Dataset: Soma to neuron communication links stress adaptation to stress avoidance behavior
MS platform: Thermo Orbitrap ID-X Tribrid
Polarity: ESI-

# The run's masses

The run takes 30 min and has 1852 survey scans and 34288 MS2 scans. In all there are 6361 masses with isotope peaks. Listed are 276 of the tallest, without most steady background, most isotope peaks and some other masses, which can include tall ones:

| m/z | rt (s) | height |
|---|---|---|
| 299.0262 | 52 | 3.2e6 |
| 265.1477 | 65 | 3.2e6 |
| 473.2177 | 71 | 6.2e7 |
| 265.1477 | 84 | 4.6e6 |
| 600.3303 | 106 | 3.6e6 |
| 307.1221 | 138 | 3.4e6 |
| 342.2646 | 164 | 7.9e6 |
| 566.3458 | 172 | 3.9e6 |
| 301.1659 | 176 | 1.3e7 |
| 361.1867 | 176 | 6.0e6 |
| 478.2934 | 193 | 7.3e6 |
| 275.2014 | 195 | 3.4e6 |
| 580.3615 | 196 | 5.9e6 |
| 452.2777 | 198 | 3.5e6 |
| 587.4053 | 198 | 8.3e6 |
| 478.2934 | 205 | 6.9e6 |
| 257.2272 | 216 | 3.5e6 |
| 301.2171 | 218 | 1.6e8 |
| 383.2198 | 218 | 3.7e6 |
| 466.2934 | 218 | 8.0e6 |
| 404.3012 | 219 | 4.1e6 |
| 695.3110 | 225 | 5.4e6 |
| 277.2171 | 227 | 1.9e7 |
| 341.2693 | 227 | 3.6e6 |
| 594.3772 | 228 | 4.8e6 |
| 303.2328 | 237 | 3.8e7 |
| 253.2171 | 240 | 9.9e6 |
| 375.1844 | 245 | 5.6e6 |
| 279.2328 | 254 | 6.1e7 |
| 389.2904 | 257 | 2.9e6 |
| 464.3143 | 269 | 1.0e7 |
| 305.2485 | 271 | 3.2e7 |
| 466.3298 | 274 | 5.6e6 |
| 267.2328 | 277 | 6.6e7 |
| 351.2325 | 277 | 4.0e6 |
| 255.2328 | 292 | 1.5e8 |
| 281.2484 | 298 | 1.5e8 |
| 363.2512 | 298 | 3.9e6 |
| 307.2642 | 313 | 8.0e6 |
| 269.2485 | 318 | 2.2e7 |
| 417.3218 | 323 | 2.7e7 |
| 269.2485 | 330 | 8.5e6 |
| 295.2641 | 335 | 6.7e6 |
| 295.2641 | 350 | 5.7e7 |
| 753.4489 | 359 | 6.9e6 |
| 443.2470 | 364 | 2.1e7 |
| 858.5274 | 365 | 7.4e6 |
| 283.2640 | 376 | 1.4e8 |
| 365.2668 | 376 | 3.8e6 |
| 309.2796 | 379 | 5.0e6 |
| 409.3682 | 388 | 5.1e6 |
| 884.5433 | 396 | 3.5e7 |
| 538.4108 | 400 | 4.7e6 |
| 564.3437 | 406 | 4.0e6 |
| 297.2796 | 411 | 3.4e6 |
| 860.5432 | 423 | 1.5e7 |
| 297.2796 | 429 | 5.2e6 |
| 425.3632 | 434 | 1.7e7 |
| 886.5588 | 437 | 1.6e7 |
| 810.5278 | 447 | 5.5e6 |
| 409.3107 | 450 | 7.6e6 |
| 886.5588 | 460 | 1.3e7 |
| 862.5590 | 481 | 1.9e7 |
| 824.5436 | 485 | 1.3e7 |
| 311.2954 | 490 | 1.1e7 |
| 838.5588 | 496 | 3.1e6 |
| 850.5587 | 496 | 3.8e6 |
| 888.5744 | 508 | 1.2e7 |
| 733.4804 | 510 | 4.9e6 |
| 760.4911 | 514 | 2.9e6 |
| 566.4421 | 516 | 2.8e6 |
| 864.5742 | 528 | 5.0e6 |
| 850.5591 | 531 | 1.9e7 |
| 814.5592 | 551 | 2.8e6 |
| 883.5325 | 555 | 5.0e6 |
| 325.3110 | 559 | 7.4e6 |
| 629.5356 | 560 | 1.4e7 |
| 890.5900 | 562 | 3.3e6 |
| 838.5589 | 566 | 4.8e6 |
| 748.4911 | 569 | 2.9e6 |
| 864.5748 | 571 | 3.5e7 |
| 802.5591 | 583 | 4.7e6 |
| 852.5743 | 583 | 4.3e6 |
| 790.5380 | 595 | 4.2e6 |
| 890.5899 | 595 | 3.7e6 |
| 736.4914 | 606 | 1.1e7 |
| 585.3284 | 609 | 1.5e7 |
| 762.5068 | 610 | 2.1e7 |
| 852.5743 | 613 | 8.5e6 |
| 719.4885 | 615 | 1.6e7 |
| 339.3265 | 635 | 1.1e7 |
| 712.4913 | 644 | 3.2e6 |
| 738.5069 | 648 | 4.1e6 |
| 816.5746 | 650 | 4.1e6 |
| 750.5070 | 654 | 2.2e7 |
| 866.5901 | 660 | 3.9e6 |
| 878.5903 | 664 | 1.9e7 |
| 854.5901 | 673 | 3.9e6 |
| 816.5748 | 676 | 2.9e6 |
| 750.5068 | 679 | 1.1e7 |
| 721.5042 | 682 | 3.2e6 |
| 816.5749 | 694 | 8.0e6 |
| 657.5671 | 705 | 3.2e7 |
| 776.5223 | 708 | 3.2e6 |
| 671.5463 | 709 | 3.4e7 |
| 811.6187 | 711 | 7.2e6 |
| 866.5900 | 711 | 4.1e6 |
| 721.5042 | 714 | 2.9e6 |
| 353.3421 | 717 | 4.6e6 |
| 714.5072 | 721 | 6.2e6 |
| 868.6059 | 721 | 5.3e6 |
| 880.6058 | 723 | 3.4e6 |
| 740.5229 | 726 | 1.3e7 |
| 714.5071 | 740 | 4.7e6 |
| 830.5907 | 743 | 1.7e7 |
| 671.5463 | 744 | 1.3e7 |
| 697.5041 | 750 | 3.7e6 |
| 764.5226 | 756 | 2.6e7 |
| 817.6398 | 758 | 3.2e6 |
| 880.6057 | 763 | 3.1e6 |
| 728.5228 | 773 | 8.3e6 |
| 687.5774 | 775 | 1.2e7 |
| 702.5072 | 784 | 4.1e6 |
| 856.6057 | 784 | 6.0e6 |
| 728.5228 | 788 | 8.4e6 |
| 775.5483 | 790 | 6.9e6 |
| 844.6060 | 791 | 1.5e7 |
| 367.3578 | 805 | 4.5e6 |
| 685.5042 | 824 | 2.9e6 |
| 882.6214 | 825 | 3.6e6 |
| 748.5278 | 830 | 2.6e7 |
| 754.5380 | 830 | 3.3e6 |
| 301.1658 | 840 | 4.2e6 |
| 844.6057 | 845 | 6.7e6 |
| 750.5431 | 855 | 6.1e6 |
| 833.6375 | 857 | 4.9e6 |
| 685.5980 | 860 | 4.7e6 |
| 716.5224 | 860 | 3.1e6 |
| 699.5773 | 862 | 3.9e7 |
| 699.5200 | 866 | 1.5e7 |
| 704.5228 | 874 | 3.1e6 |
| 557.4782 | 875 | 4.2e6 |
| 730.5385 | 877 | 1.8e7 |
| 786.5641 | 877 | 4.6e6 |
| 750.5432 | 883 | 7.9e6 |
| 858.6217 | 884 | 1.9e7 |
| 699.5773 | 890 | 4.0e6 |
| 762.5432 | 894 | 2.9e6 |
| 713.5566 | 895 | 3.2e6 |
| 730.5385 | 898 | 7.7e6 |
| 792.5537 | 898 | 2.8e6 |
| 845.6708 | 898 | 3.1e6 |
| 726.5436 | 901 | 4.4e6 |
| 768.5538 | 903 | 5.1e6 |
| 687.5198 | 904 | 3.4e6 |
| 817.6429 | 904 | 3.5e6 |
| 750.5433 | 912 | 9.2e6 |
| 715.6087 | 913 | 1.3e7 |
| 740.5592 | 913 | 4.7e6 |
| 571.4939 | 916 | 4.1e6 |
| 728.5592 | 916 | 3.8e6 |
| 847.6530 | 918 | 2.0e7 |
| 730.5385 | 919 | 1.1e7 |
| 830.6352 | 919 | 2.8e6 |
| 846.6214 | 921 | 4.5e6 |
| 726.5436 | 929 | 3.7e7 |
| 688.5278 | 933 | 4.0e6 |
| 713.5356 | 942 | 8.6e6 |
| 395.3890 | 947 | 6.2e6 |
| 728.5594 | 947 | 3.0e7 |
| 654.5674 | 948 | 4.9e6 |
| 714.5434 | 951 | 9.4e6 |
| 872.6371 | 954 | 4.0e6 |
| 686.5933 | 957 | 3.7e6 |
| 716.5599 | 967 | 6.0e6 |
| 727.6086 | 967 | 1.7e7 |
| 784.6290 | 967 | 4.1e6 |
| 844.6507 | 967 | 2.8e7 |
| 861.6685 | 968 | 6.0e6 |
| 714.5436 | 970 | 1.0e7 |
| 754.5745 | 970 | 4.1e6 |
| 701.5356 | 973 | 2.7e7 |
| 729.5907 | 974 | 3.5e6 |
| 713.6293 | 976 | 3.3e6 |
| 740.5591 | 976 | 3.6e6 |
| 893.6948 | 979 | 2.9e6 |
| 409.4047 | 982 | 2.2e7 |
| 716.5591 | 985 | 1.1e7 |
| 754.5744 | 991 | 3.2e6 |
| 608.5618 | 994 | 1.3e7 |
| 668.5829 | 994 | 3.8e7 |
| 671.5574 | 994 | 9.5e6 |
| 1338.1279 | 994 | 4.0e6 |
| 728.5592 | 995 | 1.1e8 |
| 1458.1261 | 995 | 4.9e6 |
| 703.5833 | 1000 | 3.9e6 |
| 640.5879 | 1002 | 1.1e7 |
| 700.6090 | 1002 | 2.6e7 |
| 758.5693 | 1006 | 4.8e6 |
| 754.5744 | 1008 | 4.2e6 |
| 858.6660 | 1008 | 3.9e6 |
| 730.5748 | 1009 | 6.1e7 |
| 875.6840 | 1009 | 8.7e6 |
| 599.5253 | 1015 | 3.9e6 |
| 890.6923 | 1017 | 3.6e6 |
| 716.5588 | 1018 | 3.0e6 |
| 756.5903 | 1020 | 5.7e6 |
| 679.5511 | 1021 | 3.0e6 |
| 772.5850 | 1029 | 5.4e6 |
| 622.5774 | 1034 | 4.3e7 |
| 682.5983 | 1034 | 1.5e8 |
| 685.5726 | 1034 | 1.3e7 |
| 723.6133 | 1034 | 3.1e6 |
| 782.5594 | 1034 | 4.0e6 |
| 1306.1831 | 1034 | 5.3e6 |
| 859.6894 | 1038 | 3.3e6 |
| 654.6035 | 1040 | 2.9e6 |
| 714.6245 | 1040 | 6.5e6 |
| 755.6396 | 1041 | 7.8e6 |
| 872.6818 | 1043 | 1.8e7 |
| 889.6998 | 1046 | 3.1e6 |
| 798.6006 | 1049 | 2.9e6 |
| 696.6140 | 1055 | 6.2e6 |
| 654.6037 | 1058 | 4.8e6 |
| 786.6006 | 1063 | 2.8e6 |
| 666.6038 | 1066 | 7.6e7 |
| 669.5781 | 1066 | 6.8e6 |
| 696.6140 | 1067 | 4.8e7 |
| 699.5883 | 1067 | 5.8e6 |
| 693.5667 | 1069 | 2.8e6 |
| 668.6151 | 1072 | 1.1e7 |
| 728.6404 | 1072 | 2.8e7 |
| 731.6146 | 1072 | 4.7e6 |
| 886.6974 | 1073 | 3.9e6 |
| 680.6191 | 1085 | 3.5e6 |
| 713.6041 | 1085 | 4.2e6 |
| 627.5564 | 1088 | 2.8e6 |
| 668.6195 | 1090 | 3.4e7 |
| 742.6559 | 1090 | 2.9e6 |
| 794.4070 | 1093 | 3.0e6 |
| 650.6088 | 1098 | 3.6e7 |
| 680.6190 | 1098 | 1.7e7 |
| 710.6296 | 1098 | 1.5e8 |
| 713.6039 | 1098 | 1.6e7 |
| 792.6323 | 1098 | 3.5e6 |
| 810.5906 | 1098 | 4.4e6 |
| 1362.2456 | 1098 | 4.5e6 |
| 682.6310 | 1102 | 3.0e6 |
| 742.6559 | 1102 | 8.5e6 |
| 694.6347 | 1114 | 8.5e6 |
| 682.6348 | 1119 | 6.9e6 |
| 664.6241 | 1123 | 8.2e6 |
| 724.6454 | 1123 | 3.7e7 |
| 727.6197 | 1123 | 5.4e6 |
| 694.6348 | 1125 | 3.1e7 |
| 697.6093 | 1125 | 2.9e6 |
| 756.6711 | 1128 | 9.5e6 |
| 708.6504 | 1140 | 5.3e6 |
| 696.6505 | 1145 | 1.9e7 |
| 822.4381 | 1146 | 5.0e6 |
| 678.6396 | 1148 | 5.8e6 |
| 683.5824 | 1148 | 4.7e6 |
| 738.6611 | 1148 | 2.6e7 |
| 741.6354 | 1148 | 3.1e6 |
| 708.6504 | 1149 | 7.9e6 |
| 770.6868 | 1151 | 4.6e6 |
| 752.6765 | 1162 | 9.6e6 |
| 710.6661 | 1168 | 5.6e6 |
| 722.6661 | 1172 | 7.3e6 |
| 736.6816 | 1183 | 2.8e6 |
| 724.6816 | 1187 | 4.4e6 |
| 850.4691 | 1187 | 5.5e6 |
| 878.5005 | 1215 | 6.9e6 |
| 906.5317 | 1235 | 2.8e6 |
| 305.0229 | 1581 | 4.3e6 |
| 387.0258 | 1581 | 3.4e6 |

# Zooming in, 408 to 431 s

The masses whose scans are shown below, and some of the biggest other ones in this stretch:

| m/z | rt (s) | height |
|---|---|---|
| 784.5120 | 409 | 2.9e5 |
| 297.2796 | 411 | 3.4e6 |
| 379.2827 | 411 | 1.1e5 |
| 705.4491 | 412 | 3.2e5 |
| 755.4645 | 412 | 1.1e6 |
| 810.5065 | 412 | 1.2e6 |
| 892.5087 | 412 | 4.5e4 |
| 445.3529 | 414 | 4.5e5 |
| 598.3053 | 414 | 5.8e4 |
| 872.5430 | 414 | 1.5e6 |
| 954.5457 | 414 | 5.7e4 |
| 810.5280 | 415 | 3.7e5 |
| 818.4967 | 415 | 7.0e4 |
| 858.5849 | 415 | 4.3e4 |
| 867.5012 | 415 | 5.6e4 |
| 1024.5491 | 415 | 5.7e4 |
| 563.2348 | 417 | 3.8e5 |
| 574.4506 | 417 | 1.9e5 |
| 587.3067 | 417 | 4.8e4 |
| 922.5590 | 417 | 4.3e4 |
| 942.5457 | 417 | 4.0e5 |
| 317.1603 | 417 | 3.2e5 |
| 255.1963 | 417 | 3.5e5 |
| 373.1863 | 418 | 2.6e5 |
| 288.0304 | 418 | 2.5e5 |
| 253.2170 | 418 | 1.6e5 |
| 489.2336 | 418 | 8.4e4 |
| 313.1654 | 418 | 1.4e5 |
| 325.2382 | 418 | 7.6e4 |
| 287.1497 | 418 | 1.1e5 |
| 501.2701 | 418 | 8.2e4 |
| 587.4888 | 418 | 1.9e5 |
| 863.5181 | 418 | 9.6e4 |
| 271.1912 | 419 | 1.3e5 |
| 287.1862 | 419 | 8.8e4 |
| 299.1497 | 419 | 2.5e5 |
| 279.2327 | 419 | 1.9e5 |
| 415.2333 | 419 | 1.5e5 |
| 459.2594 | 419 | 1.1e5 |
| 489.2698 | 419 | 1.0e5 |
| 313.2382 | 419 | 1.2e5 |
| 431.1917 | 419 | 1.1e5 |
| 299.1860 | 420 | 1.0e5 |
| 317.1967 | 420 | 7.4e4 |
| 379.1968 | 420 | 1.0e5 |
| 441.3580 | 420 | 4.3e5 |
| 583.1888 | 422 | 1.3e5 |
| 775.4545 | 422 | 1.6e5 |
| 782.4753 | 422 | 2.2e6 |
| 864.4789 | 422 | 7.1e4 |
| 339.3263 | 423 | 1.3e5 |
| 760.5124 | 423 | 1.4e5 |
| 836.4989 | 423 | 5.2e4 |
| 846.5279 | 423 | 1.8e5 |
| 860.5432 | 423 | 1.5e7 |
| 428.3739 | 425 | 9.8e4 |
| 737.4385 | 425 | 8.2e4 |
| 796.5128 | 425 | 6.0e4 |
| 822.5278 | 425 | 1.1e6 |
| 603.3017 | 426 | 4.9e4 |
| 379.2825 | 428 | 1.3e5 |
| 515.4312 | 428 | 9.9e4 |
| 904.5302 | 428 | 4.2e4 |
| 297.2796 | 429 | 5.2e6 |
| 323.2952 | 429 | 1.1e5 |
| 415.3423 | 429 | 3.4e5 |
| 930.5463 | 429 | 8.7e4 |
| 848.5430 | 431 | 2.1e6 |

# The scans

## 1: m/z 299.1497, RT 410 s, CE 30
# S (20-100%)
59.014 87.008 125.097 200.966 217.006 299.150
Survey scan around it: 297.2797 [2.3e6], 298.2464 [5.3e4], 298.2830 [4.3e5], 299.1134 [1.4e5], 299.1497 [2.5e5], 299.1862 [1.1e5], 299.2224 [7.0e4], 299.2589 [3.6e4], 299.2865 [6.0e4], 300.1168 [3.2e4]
Tentative composition C15H23O6-. A better scan would help confirm this. The spectrum may be mixed.
Annotated peaks:
- 59.014 C2H3O2-
- 87.008 C3H3O3-
- 125.097 C8H13O-
- 299.150 precursor

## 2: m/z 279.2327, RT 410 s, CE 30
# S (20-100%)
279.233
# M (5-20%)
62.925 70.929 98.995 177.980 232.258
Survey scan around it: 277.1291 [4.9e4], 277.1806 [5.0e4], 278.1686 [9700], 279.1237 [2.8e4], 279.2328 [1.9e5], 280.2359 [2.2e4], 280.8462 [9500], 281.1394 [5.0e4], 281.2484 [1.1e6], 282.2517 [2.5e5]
Tentative composition C18H31O2-. Another ion of the same compound would help confirm this.

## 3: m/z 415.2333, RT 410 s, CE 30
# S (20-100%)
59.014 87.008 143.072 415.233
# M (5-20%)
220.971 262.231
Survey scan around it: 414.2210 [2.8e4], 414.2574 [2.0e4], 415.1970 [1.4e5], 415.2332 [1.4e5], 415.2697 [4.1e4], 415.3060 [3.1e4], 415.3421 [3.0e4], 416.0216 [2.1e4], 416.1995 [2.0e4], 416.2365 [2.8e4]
Tentative composition C21H35O8-. The spectrum may be mixed.
Annotated peaks:
- 59.014 C2H3O2-
- 87.008 C3H3O3-
- 143.072 C7H11O3-
- 262.231 C18H30O-•
- 415.233 precursor

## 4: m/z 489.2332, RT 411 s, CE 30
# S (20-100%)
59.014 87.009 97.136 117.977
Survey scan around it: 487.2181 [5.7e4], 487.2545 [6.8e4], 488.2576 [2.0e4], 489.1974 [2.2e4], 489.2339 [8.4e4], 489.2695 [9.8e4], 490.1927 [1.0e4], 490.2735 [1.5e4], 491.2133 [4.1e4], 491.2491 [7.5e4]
Tentative composition C23H37O11-. Another ion of the same compound would help confirm this. The spectrum may be mixed.
Annotated peaks:
- 59.014 C2H3O2-
- 87.009 C3H3O3-

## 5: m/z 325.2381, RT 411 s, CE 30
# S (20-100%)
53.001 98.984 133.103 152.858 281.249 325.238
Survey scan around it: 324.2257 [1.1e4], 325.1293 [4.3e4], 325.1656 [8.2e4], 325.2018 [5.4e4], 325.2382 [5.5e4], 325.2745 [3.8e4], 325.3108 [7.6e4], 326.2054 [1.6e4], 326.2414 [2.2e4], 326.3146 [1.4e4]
Tentative composition C19H33O4-. The spectrum may be mixed.
Annotated peaks:
- 133.103 C10H13-
- 281.249 C18H33O2-
- 325.238 precursor

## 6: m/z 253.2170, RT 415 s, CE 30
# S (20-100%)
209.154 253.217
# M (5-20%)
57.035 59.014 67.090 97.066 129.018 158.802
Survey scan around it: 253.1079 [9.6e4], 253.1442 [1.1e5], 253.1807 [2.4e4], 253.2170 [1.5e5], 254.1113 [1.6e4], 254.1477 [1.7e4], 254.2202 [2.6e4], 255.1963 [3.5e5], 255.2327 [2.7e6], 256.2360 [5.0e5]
Ion formula C16H29O2-; adduct and structure open. May be an in-source fragment.
Annotated peaks:
- 57.035 C3H5O-
- 59.014 C2H3O2-
- 97.066 C6H9O-
- 209.154 C13H21O2-
- 253.217 precursor

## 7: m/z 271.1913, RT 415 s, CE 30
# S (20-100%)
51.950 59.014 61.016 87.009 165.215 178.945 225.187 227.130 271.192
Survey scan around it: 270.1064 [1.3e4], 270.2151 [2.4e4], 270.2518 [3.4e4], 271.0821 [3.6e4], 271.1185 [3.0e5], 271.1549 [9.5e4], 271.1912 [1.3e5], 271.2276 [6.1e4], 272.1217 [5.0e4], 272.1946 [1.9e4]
Tentative composition C15H27O4-. The spectrum may be mixed.

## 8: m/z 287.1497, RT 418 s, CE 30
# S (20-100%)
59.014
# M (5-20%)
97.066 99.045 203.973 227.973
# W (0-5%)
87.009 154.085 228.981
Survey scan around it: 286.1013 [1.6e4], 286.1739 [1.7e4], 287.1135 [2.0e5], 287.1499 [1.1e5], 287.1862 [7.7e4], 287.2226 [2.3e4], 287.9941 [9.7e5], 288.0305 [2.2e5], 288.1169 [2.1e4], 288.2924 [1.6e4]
Tentative composition C14H23O6-. The spectrum may be mixed.
Annotated peaks:
- 59.014 C2H3O2-
- 87.009 C3H3O3-
- 97.066 C6H9O-
- 99.045 C5H7O2-

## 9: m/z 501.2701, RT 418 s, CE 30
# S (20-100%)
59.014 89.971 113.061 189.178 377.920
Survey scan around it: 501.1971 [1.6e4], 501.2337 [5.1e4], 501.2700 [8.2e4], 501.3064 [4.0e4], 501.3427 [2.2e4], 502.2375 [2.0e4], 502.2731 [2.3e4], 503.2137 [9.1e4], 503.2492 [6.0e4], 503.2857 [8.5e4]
Tentative composition C25H41O10-. Another ion of the same compound would help confirm this. The spectrum may be mixed.
Annotated peaks:
- 59.014 C2H3O2-
- 113.061 C6H9O2-

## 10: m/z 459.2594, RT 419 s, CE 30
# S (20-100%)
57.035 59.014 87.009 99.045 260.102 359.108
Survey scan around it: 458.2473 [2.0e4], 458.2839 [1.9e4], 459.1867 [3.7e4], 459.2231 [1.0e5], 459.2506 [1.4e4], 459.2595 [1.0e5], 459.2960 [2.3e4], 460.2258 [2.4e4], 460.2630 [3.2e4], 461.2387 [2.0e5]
Tentative composition C23H39O9-. A better scan would help confirm this. The spectrum may be mixed.
Annotated peaks:
- 57.035 C3H5O-
- 59.014 C2H3O2-
- 87.009 C3H3O3-
- 99.045 C5H7O2-

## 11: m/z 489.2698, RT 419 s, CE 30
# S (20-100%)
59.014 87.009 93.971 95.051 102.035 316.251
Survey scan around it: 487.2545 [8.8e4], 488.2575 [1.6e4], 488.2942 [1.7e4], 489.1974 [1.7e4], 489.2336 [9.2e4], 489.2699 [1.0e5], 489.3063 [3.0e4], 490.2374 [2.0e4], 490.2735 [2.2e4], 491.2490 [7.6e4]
Tentative composition C24H41O10-. Another ion of the same compound would help confirm this. The spectrum may be mixed.
Annotated peaks:
- 59.014 C2H3O2-
- 87.009 C3H3O3-

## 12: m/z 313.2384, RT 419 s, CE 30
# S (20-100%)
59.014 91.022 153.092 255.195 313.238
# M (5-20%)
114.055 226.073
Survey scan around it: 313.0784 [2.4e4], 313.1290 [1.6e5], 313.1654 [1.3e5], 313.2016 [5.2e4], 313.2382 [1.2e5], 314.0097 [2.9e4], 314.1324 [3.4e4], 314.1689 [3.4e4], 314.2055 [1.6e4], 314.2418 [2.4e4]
Tentative composition C18H33O4-. The spectrum may be mixed.
Annotated peaks:
- 59.014 C2H3O2-
- 153.092 C9H13O2-
- 255.195 C15H27O3-
- 313.238 precursor

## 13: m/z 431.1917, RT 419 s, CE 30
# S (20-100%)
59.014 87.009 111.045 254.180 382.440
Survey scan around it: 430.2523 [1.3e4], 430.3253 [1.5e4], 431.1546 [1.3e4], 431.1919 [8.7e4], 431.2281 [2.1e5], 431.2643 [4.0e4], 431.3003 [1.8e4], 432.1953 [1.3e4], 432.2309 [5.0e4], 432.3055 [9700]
Tentative composition C20H31O10-. A better scan would help confirm this. The spectrum may be mixed.
Annotated peaks:
- 59.014 C2H3O2-
- 87.009 C3H3O3-
- 111.045 C6H7O2-

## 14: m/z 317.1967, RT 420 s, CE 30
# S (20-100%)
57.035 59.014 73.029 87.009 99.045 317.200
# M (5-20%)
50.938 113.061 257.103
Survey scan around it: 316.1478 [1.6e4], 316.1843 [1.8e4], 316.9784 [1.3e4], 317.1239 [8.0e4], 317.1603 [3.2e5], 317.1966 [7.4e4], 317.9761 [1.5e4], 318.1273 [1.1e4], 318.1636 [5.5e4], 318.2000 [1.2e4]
Ion formula C16H29O6-; adduct and structure open.
Annotated peaks:
- 57.035 C3H5O-
- 59.014 C2H3O2-
- 73.029 C3H5O2-
- 87.009 C3H3O3-
- 99.045 C5H7O2-
- 113.061 C6H9O2-
- 317.200 precursor

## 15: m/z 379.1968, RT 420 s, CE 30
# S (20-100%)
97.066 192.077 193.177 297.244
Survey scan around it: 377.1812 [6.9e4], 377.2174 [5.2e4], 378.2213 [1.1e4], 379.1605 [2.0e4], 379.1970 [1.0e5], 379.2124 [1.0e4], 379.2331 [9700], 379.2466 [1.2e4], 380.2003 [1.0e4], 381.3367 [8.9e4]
Tentative composition C17H31O9-. A better scan would help confirm this. Much of the strong signal is not assigned to this ion.

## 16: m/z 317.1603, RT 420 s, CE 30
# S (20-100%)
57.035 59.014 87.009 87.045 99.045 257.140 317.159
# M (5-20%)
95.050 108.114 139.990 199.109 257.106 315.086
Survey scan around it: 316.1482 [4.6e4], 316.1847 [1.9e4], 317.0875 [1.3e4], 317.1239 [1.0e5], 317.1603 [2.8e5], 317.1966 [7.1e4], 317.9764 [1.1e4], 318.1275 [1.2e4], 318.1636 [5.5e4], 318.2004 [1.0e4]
Tentative composition C15H25O7-.
Annotated peaks:
- 57.035 C3H5O-
- 59.014 C2H3O2-
- 87.009 C3H3O3-
- 87.045 C4H7O2-
- 95.050 C6H7O-
- 99.045 C5H7O2-
- 257.140 C13H21O5-
- 317.159 precursor

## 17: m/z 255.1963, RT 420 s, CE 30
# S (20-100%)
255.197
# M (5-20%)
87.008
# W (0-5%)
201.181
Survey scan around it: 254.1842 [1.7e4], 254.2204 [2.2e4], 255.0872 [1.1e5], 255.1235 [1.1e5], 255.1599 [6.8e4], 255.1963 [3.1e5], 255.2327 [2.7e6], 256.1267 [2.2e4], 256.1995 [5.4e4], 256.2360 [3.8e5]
Tentative composition C15H27O3-. A better scan would help confirm this. The spectrum may be mixed.
Annotated peaks:
- 87.008 C3H3O3-
- 255.197 precursor

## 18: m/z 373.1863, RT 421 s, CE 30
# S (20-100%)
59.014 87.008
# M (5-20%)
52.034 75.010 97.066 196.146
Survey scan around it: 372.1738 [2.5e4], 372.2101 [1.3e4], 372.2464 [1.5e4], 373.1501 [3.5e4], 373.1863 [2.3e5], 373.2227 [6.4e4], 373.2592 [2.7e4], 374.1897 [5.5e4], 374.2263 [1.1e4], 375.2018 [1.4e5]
Ion formula C18H29O8-; adduct and structure open.
Annotated peaks:
- 59.014 C2H3O2-
- 75.010 C2H3O3-
- 87.008 C3H3O3-
- 97.066 C6H9O-

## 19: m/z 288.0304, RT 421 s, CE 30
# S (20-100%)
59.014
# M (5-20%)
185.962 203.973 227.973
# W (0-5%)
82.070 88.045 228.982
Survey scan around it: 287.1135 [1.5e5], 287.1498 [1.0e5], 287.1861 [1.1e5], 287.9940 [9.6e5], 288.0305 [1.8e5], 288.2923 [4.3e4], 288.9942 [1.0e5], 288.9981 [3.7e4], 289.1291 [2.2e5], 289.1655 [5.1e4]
Formula candidates: C11H12Cl2N3O2-, score 0.16. The spectrum may be mixed.

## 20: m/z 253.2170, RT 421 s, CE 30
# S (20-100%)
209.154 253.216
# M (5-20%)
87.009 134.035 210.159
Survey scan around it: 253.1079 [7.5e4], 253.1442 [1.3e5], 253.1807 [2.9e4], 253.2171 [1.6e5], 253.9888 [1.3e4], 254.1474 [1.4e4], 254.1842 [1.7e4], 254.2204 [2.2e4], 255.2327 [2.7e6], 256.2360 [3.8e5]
Likely formula C16H30O2 ([M-H]-, ion C16H29O2-). The spectrum may be mixed.
Annotated peaks:
- 209.154 C13H21O2-
- 253.216 precursor

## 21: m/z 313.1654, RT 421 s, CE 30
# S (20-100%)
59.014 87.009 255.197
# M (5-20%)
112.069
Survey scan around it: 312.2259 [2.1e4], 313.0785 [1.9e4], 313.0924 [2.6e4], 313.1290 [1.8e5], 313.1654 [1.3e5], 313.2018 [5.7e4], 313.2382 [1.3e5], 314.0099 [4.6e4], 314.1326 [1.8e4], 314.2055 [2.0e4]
Tentative composition C16H25O6-. The spectrum may be mixed.
Annotated peaks:
- 59.014 C2H3O2-
- 87.009 C3H3O3-

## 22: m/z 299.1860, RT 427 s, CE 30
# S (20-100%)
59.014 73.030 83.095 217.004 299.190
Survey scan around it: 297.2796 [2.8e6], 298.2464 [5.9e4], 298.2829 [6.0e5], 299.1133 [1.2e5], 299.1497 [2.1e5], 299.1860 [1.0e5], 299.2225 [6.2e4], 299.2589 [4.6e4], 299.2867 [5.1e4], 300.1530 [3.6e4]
Ion formula C16H27O5-; adduct and structure open.
Annotated peaks:
- 59.014 C2H3O2-
- 73.030 C3H5O2-
- 299.190 precursor

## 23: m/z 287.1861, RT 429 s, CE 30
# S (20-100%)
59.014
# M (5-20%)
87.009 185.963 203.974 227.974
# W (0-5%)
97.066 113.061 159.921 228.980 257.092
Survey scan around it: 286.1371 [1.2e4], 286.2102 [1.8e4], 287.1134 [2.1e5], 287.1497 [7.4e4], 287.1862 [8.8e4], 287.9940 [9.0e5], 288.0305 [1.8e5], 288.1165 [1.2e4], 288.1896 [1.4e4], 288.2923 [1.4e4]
Tentative composition C15H27O5-. Another ion of the same compound would help confirm this. The spectrum may be mixed.
Annotated peaks:
- 59.014 C2H3O2-
- 87.009 C3H3O3-
- 97.066 C6H9O-

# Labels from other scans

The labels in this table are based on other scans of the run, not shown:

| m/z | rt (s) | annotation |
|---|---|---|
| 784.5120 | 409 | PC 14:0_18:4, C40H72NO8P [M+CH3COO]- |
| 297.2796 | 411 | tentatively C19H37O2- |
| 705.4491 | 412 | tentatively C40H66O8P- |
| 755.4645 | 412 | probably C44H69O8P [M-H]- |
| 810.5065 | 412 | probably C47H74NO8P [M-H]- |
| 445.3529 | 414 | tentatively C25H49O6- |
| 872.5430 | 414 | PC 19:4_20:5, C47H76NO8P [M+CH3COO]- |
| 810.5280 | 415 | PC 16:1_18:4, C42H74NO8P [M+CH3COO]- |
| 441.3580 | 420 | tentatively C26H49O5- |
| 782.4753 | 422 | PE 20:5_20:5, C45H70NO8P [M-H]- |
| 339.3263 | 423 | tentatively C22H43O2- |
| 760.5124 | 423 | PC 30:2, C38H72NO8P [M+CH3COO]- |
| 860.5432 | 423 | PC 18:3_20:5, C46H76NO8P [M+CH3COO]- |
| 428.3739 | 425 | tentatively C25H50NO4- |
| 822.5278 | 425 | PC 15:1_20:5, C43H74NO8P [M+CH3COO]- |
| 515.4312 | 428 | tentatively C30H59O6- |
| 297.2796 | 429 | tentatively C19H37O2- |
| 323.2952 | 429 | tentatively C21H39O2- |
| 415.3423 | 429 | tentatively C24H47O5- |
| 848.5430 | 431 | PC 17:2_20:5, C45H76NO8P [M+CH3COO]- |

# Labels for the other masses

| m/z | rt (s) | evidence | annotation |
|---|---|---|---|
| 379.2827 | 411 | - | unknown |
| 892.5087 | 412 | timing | probably [M-H+CH3COONa]- of the molecule that gives 810.5065 (C47H74NO8P) |
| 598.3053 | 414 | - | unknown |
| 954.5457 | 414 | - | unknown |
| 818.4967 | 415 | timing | probably [M-H+HCOONa]- of the molecule that gives 810.5280 (PC 16:1_18:4) |
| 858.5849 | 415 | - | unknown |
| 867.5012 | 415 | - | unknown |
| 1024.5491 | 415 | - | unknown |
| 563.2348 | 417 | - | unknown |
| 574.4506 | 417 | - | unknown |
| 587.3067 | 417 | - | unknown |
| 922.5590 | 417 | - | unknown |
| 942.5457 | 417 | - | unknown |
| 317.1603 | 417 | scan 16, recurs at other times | tentatively C15H25O7- (perhaps background, or a peak's tail) |
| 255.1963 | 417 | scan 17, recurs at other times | tentatively C15H27O3- (the spectrum may be mixed) (perhaps background, or a peak's tail) |
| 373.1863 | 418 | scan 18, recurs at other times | C18H29O8- (perhaps background, or a peak's tail) |
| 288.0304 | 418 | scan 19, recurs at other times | unknown (perhaps background, or a peak's tail) |
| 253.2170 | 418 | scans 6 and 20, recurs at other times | probably C16H30O2 [M-H]- (the spectrum may be mixed) (perhaps background, or a peak's tail) |
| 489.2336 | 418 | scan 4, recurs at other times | tentatively C23H37O11- (the spectrum may be mixed) (perhaps background, or a peak's tail) |
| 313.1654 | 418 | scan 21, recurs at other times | tentatively C16H25O6- (the spectrum may be mixed) (perhaps background, or a peak's tail) |
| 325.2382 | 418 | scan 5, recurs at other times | tentatively C19H33O4- (the spectrum may be mixed) (perhaps background, or a peak's tail) |
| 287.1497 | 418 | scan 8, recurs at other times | tentatively C14H23O6- (the spectrum may be mixed) (perhaps background, or a peak's tail) |
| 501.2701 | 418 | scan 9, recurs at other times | tentatively C25H41O10- (the spectrum may be mixed) (perhaps background, or a peak's tail) |
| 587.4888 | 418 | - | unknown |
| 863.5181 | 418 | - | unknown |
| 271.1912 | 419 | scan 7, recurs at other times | tentatively C15H27O4- (the spectrum may be mixed) (perhaps background, or a peak's tail) |
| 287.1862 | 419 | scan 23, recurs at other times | tentatively C15H27O5- (the spectrum may be mixed) (perhaps background, or a peak's tail) |
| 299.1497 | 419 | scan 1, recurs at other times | tentatively C15H23O6- (the spectrum may be mixed) (perhaps background, or a peak's tail) |
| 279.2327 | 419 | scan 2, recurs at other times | tentatively C18H31O2- (perhaps background, or a peak's tail) |
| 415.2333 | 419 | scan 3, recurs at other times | tentatively C21H35O8- (the spectrum may be mixed) (perhaps background, or a peak's tail) |
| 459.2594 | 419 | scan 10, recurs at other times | tentatively C23H39O9- (the spectrum may be mixed) (perhaps background, or a peak's tail) |
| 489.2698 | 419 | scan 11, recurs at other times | tentatively C24H41O10- (the spectrum may be mixed) (perhaps background, or a peak's tail) |
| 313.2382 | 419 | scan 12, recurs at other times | tentatively C18H33O4- (the spectrum may be mixed) (perhaps background, or a peak's tail) |
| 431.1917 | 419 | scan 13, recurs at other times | tentatively C20H31O10- (the spectrum may be mixed) (perhaps background, or a peak's tail) |
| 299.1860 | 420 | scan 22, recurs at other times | C16H27O5- (perhaps background, or a peak's tail) |
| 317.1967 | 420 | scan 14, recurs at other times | C16H29O6- (perhaps background, or a peak's tail) |
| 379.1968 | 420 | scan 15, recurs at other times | tentatively C17H31O9- (the spectrum may be mixed) (perhaps background, or a peak's tail) |
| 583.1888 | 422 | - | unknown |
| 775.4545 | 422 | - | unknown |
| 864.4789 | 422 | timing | probably [M-H+CH3COONa]- of the molecule that gives 782.4753 (PE 20:5_20:5) |
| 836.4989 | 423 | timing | probably [M+Cl]- of the molecule that gives 860.5432 (PC 18:3_20:5) |
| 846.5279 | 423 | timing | probably [M+HCOO]- of the molecule that gives 860.5432 (PC 18:3_20:5) |
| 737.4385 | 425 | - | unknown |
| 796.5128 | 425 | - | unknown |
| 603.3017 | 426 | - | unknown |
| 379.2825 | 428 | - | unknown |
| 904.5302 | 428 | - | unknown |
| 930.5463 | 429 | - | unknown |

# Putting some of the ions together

- At 412 s, 2 masses probably come from one molecule, C47H74NO8P: 810.5065 [M-H]- and 892.5087 [M-H+CH3COONa]-.
- At 415 s, 2 masses probably come from one molecule, PC 16:1_18:4 (C42H74NO8P): 810.5280 [M+CH3COO]- and 818.4967 [M-H+HCOONa]-.
- At 422 s, 2 masses probably come from one molecule, PE 20:5_20:5 (C45H70NO8P): 782.4753 [M-H]- and 864.4789 [M-H+CH3COONa]-.
- At 423 s, 3 masses probably come from one molecule, PC 18:3_20:5 (C46H76NO8P): 860.5432 [M+CH3COO]-, 846.5279 [M+HCOO]- and 836.4989 [M+Cl]-.